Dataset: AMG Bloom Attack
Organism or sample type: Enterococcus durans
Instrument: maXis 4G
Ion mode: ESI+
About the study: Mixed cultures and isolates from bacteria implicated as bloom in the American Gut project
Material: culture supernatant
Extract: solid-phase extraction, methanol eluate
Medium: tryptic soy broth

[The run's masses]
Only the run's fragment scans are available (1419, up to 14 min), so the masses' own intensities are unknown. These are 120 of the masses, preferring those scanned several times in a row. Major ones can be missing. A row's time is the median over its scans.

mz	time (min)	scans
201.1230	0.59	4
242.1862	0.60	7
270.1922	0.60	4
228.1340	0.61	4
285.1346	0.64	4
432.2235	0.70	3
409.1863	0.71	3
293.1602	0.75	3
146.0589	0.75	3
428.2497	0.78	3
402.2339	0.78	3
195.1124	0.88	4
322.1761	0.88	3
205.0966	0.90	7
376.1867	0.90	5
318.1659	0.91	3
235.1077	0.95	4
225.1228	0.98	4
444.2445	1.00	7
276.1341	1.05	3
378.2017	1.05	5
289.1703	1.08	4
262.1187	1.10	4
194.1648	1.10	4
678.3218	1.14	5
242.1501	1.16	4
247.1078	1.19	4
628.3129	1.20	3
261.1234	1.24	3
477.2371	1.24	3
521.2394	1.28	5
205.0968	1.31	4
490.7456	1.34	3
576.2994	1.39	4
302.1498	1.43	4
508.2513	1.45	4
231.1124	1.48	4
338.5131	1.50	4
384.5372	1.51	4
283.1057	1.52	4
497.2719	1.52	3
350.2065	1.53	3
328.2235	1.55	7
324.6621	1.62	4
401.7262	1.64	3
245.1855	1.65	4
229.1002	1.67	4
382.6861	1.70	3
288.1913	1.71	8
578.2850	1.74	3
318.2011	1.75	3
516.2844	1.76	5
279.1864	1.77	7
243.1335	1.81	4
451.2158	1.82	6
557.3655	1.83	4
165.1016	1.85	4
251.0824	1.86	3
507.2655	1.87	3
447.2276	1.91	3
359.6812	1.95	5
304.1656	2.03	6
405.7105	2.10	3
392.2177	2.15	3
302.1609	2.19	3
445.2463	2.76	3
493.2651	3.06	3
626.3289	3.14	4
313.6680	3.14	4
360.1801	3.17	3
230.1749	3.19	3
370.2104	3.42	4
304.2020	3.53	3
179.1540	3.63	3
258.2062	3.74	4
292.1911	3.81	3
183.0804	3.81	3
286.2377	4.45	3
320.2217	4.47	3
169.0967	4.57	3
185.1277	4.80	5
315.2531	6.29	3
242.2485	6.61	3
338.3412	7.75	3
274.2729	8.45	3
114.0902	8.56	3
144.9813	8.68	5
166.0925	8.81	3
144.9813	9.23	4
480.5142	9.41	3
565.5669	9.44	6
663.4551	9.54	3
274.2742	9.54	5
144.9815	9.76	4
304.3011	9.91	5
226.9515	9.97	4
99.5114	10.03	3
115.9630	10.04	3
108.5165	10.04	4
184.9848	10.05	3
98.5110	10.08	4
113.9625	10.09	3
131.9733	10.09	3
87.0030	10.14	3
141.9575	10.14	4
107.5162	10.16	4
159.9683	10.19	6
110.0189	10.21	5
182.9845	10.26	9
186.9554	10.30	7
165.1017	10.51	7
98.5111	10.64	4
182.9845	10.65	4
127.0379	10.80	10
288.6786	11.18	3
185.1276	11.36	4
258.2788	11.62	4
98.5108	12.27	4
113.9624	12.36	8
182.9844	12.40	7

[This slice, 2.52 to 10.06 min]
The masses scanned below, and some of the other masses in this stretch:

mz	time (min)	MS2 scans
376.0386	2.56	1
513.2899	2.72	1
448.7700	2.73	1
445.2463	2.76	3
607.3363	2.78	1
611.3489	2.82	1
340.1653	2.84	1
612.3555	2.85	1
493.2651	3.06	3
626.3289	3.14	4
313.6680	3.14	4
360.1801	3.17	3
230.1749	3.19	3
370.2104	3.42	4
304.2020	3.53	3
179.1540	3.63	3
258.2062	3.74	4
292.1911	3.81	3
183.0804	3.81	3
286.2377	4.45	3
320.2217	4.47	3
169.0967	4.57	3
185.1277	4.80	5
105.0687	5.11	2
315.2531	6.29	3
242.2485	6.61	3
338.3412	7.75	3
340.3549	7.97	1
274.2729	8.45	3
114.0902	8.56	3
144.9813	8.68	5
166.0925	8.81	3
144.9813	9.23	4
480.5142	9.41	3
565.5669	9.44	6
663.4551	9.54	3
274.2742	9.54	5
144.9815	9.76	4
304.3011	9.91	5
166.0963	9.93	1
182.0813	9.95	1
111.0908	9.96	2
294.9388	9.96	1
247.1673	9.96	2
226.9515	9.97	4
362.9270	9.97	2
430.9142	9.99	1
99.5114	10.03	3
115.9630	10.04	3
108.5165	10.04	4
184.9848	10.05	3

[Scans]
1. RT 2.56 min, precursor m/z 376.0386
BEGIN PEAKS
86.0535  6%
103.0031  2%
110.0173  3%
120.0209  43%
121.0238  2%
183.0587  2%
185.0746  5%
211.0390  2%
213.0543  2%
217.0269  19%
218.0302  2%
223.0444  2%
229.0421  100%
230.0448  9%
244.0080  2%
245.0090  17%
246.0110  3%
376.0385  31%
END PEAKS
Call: Tentative formulas, best first: C16H11FN3O5S+ 0.40. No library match.

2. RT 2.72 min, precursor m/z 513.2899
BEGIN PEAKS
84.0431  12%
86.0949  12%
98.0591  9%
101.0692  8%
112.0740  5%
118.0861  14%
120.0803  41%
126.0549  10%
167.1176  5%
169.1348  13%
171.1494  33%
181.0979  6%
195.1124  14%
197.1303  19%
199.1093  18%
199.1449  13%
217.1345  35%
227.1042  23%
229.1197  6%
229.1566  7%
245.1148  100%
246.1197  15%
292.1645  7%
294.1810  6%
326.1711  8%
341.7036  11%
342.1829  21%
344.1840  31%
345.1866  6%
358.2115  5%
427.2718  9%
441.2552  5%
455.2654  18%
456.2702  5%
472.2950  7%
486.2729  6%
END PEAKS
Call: Low-mass fragments fit 120.0803 C8H10N+, 118.0861 C5H12NO2+, 101.0692 C4H9N2O+, 86.0949 C5H12N+. Possible markers: 120.0803 (phenylalanine immonium). Formula: undetermined. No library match.

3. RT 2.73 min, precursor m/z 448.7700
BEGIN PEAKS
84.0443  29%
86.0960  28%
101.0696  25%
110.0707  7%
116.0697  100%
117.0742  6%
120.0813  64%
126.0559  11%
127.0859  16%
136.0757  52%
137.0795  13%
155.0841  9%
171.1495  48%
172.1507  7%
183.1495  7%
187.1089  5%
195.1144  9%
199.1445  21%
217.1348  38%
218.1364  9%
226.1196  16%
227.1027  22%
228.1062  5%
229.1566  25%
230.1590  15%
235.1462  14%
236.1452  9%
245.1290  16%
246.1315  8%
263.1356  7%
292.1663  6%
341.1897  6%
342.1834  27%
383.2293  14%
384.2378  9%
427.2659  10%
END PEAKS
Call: Low-mass fragments fit 126.0559 C6H8NO2+, 116.0697 C5H10NO2+, 101.0696 C4H9N2O+, 86.0960 C5H12N+, 84.0443 C4H6NO+. Possible markers: 86.0960 (leucine or isoleucine immonium), 84.0443 (glutamate or glutamine fragment). Formula: undetermined. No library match.

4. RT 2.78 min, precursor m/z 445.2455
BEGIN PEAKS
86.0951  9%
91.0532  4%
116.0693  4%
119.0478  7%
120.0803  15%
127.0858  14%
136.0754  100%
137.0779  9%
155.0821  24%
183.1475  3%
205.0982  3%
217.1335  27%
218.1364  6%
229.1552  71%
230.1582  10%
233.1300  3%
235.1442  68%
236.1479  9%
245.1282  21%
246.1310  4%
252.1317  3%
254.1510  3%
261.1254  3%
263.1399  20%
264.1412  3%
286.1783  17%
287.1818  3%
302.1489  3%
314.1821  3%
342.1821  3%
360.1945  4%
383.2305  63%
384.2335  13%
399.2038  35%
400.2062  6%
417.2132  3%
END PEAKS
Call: Neutral losses: C2H6O to 399.2038. Low-mass fragments fit 86.0951 C5H12N+. Tentative formulas, best first: C23H33N4O5+ 0.09. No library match.

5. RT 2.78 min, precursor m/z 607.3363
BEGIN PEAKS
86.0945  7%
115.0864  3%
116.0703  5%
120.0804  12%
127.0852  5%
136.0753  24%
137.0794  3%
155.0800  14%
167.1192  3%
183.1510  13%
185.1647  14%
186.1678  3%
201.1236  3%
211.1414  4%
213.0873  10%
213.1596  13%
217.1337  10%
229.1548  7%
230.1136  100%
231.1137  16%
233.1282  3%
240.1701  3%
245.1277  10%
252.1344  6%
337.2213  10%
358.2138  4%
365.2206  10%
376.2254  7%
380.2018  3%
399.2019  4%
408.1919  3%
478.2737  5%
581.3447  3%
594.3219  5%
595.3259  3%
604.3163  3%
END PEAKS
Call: Low-mass fragments fit 120.0804 C8H10N+, 116.0703 C5H10NO2+, 86.0945 C5H12N+. Formula: undetermined. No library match.

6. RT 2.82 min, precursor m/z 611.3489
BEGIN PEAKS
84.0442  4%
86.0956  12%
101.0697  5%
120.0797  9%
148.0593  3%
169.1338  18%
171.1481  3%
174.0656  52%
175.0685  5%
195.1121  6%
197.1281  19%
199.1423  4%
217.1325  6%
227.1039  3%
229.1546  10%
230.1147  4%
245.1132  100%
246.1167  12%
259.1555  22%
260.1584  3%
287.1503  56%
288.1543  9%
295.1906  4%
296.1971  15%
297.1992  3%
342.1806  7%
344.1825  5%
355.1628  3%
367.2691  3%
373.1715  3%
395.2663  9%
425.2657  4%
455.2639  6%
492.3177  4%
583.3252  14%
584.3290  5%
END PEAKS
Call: Low-mass fragments fit 101.0697 C4H9N2O+, 86.0956 C5H12N+. Formula: undetermined. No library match.

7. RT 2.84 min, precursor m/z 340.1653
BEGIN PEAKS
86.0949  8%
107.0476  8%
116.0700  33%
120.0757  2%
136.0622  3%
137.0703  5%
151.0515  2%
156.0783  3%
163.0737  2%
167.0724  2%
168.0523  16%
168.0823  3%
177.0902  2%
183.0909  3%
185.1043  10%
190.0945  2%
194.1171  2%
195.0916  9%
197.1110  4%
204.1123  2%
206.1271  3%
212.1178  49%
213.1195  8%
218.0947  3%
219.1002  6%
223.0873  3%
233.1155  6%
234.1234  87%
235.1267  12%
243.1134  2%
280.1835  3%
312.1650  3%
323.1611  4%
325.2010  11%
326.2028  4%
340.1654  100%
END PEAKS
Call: C19H22N3O3+; most likely C19H21N3O3 as [M+H]+. No structure assigned. A better scan would help confirm this. Confidence 0.76.
Annotated peaks:
86.0949 = C5H12N+
107.0476 = C7H7O+
116.0700 = C5H10NO2+
137.0703 = C7H9N2O+
195.0916 = C13H11N2+
212.1178 = C13H14N3+
219.1002 = C13H15O3+
233.1155 = C14H17O3+
234.1234 = C12H16N3O2+
340.1654 = precursor

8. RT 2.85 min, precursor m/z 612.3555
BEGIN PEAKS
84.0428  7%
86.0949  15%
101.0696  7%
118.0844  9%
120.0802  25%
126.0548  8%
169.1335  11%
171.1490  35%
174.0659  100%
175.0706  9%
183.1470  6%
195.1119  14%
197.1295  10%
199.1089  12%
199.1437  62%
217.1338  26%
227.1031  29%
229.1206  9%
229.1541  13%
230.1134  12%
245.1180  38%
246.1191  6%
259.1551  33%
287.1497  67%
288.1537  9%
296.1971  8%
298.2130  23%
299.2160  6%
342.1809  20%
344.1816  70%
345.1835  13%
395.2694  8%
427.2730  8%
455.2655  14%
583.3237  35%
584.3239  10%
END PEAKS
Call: Neutral losses: C2H4 to 584.3239. Low-mass fragments fit 118.0844 C5H12NO2+, 101.0696 C4H9N2O+, 86.0949 C5H12N+. Possible markers: 86.0949 (leucine or isoleucine immonium). Formula: undetermined. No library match.

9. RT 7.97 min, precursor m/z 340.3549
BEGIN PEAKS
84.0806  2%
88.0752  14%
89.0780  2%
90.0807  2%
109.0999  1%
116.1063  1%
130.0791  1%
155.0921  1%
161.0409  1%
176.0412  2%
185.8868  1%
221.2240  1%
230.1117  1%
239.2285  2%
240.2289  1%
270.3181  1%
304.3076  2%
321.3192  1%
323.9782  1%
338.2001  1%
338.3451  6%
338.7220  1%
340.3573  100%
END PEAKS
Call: Tentative composition C22H46NO+. A better scan would help confirm this. Confidence 0.74.
Annotated peaks:
84.0806 = C5H10N+
88.0752 = C4H10NO+
109.0999 = C8H13+
116.1063 = C6H14NO+
240.2289 = C15H30NO+
340.3573 = precursor

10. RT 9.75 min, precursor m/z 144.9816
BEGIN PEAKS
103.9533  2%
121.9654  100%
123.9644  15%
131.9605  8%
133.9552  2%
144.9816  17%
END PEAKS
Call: Reads as inorganic or metal-containing ion. Confidence 0.80.

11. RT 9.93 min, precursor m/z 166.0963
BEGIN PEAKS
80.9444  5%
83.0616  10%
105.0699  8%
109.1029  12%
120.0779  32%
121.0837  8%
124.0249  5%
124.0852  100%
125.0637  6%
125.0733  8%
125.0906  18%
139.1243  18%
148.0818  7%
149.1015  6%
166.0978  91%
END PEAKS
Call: C8H12N3O+; most likely C8H11N3O as [M+H]+. No structure assigned. A better scan would help confirm this. Confidence 0.82.
Possible structures for C8H11N3O [M+H]+ (probability):
N-(2,5-dimethylpyrimidin-4-yl)acetamide, CC(=O)Nc1nc(C)ncc1C (in silico) 7%
N-(4,6-dimethylpyrimidin-2-yl)acetamide, CC(=O)Nc1nc(C)cc(C)n1 3%
something else 90%
Annotated peaks:
83.0616 = C4H7N2+
124.0852 = C6H10N3+
166.0978 = precursor

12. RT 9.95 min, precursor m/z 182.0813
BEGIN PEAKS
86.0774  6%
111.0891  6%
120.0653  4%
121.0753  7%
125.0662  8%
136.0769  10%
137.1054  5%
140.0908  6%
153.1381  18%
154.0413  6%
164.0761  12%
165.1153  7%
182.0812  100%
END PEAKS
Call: Tentative composition C9H12NO3+. A better scan would help confirm this.

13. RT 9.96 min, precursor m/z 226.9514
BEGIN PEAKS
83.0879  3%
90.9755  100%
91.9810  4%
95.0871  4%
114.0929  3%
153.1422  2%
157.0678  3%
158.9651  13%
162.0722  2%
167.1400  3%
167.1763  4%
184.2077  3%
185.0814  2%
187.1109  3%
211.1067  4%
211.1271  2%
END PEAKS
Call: Reads as salt cluster ion. Confidence 0.97.

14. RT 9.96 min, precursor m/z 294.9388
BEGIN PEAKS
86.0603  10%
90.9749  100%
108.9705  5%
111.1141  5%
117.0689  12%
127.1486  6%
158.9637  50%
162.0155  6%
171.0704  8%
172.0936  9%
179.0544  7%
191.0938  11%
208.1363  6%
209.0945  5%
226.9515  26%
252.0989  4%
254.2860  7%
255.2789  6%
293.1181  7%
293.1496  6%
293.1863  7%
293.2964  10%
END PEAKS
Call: Reads as salt cluster ion. Confidence 0.97.

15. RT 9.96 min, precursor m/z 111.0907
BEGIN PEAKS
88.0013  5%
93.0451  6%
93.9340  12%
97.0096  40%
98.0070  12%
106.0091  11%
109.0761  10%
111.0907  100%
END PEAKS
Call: Composition C6H11N2+; not identified further. A better scan would help confirm this.

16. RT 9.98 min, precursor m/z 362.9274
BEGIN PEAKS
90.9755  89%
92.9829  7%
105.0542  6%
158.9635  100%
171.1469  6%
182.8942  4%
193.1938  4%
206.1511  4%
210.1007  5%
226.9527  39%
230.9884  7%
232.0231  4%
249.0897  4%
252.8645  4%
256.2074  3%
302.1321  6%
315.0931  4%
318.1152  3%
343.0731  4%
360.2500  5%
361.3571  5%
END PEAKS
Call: Reads as salt cluster ion. Confidence 0.97.

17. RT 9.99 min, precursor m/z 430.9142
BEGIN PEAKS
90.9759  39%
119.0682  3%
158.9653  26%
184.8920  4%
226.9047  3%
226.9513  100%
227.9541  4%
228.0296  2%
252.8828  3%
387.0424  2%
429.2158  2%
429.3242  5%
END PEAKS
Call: Reads as salt cluster ion. Confidence 0.80.

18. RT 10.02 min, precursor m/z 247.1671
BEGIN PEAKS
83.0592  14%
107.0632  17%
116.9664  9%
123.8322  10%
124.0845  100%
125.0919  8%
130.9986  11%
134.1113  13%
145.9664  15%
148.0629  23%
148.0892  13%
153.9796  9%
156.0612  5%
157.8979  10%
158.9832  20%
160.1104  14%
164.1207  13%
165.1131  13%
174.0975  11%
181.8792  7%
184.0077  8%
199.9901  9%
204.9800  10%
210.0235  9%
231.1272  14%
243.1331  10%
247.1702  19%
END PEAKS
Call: Tentative composition C12H19N6+. A better scan would help confirm this. Some main peaks are unassigned, so the spectrum may be mixed.

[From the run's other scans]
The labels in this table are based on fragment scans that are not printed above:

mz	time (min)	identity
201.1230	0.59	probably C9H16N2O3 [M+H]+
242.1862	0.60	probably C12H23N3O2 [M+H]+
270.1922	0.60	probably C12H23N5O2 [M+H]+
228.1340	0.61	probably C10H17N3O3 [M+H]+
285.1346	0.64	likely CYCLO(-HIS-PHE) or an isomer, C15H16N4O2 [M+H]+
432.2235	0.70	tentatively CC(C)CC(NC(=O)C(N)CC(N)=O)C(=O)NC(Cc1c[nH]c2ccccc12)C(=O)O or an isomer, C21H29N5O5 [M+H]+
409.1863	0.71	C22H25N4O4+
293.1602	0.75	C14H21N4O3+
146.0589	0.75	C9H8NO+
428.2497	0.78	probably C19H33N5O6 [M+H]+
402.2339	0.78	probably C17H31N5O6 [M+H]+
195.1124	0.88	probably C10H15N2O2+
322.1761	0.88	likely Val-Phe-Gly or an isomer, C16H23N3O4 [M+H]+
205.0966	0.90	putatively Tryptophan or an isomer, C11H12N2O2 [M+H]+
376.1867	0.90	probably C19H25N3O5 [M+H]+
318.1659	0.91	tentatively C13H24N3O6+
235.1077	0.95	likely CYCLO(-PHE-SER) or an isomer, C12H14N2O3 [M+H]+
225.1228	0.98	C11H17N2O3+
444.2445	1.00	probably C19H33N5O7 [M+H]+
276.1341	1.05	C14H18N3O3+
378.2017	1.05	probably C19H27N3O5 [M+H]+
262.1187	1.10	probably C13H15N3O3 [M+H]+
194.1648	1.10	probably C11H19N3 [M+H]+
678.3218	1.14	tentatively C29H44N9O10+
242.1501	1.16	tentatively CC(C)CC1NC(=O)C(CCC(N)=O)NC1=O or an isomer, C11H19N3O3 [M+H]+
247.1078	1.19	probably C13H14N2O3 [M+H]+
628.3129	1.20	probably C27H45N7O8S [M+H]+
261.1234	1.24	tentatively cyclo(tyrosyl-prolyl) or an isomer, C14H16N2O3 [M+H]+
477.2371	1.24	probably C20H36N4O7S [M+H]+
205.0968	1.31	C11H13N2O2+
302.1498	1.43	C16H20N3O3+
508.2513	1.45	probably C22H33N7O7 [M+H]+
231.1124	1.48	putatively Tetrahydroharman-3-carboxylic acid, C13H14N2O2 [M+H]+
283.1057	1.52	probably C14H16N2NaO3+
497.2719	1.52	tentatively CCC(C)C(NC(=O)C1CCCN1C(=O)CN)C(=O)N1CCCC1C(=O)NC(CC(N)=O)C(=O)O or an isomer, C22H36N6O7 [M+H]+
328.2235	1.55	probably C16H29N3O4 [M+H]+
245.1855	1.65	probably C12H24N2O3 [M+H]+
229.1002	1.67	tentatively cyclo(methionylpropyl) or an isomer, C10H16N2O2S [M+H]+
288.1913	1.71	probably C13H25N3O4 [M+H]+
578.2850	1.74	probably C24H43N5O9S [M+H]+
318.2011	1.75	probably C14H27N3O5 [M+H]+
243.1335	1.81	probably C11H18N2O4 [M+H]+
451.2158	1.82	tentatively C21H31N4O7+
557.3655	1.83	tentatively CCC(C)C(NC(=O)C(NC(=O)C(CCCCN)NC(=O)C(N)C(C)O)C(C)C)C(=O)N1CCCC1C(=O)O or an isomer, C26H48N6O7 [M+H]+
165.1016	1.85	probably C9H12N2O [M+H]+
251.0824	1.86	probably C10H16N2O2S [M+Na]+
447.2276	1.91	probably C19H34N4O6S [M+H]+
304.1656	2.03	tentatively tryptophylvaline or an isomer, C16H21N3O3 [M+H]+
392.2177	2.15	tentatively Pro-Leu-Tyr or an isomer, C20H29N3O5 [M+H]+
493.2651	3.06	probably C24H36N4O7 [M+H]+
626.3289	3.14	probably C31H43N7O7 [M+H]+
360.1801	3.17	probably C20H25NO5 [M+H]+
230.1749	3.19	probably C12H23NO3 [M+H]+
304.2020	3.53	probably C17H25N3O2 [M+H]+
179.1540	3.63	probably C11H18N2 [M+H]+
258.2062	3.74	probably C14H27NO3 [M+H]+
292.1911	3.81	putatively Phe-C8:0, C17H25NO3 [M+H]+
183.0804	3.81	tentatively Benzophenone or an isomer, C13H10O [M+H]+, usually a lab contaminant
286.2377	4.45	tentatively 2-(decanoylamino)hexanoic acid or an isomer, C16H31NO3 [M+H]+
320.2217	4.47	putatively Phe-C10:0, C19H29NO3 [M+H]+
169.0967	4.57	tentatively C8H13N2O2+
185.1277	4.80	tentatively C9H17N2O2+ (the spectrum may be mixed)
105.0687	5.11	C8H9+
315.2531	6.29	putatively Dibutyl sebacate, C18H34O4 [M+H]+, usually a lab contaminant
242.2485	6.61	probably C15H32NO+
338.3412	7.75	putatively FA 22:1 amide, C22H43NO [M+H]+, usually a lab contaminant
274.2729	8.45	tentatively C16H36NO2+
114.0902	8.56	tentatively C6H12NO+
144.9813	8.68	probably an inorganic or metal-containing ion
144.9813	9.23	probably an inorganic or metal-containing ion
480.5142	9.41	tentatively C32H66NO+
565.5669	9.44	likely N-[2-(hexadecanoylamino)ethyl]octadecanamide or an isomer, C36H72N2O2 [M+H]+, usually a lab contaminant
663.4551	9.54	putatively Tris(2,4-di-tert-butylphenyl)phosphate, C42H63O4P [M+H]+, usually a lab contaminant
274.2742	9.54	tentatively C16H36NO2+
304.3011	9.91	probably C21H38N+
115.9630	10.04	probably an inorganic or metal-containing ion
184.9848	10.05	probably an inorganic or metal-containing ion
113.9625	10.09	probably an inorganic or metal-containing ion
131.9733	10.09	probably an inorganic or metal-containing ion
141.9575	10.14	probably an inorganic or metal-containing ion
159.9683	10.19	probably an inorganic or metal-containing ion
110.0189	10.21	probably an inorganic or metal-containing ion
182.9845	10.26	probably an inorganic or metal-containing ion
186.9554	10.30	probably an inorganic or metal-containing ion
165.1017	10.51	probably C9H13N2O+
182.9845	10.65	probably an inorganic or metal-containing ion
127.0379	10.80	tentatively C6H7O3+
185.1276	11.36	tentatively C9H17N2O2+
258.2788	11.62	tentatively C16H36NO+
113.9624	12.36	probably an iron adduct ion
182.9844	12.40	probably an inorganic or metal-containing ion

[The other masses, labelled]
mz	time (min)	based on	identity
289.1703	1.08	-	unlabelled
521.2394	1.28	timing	probably [2M+H]+ of the molecule that gives 261.1234 (tentatively cyclo(tyrosyl-prolyl) or an isomer)
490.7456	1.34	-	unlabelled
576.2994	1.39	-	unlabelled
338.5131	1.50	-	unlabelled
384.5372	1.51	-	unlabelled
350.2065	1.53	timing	probably [M+Na]+ of the molecule that gives 328.2235 (C16H29N3O4)
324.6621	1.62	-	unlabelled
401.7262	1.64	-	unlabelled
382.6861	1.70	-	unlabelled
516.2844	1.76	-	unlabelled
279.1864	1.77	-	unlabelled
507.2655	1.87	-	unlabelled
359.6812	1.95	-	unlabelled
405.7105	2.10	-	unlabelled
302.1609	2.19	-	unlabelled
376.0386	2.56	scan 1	unlabelled
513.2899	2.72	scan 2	unlabelled
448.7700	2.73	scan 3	unlabelled
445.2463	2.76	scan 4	unlabelled
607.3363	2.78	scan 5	unlabelled
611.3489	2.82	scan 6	unlabelled
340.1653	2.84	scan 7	probably C19H21N3O3 [M+H]+
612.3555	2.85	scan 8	unlabelled
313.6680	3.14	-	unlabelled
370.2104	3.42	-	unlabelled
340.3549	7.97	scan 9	tentatively C22H46NO+
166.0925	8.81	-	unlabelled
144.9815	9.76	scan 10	probably an inorganic or metal-containing ion
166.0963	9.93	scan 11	probably C8H11N3O [M+H]+
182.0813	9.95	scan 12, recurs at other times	tentatively C9H12NO3+ (perhaps background, or a peak's tail)
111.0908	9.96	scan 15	probably C6H11N2+
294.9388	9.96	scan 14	probably a salt cluster ion
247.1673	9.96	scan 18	tentatively C12H19N6+ (the spectrum may be mixed)
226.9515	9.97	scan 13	probably a salt cluster ion
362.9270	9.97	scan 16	probably a salt cluster ion
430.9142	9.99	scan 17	probably a salt cluster ion
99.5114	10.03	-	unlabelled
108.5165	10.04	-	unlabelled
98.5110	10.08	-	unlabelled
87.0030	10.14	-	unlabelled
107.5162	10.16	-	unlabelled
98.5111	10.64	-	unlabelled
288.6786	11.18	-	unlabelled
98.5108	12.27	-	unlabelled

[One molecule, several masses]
- At 1.24 min, 2 masses probably come from one molecule, tentatively cyclo(tyrosyl-prolyl) or an isomer (C14H16N2O3): 261.1234 [M+H]+ and 521.2394 [2M+H]+.
- At 1.55 min, 2 masses probably come from one molecule, C16H29N3O4: 328.2235 [M+H]+ and 350.2065 [M+Na]+.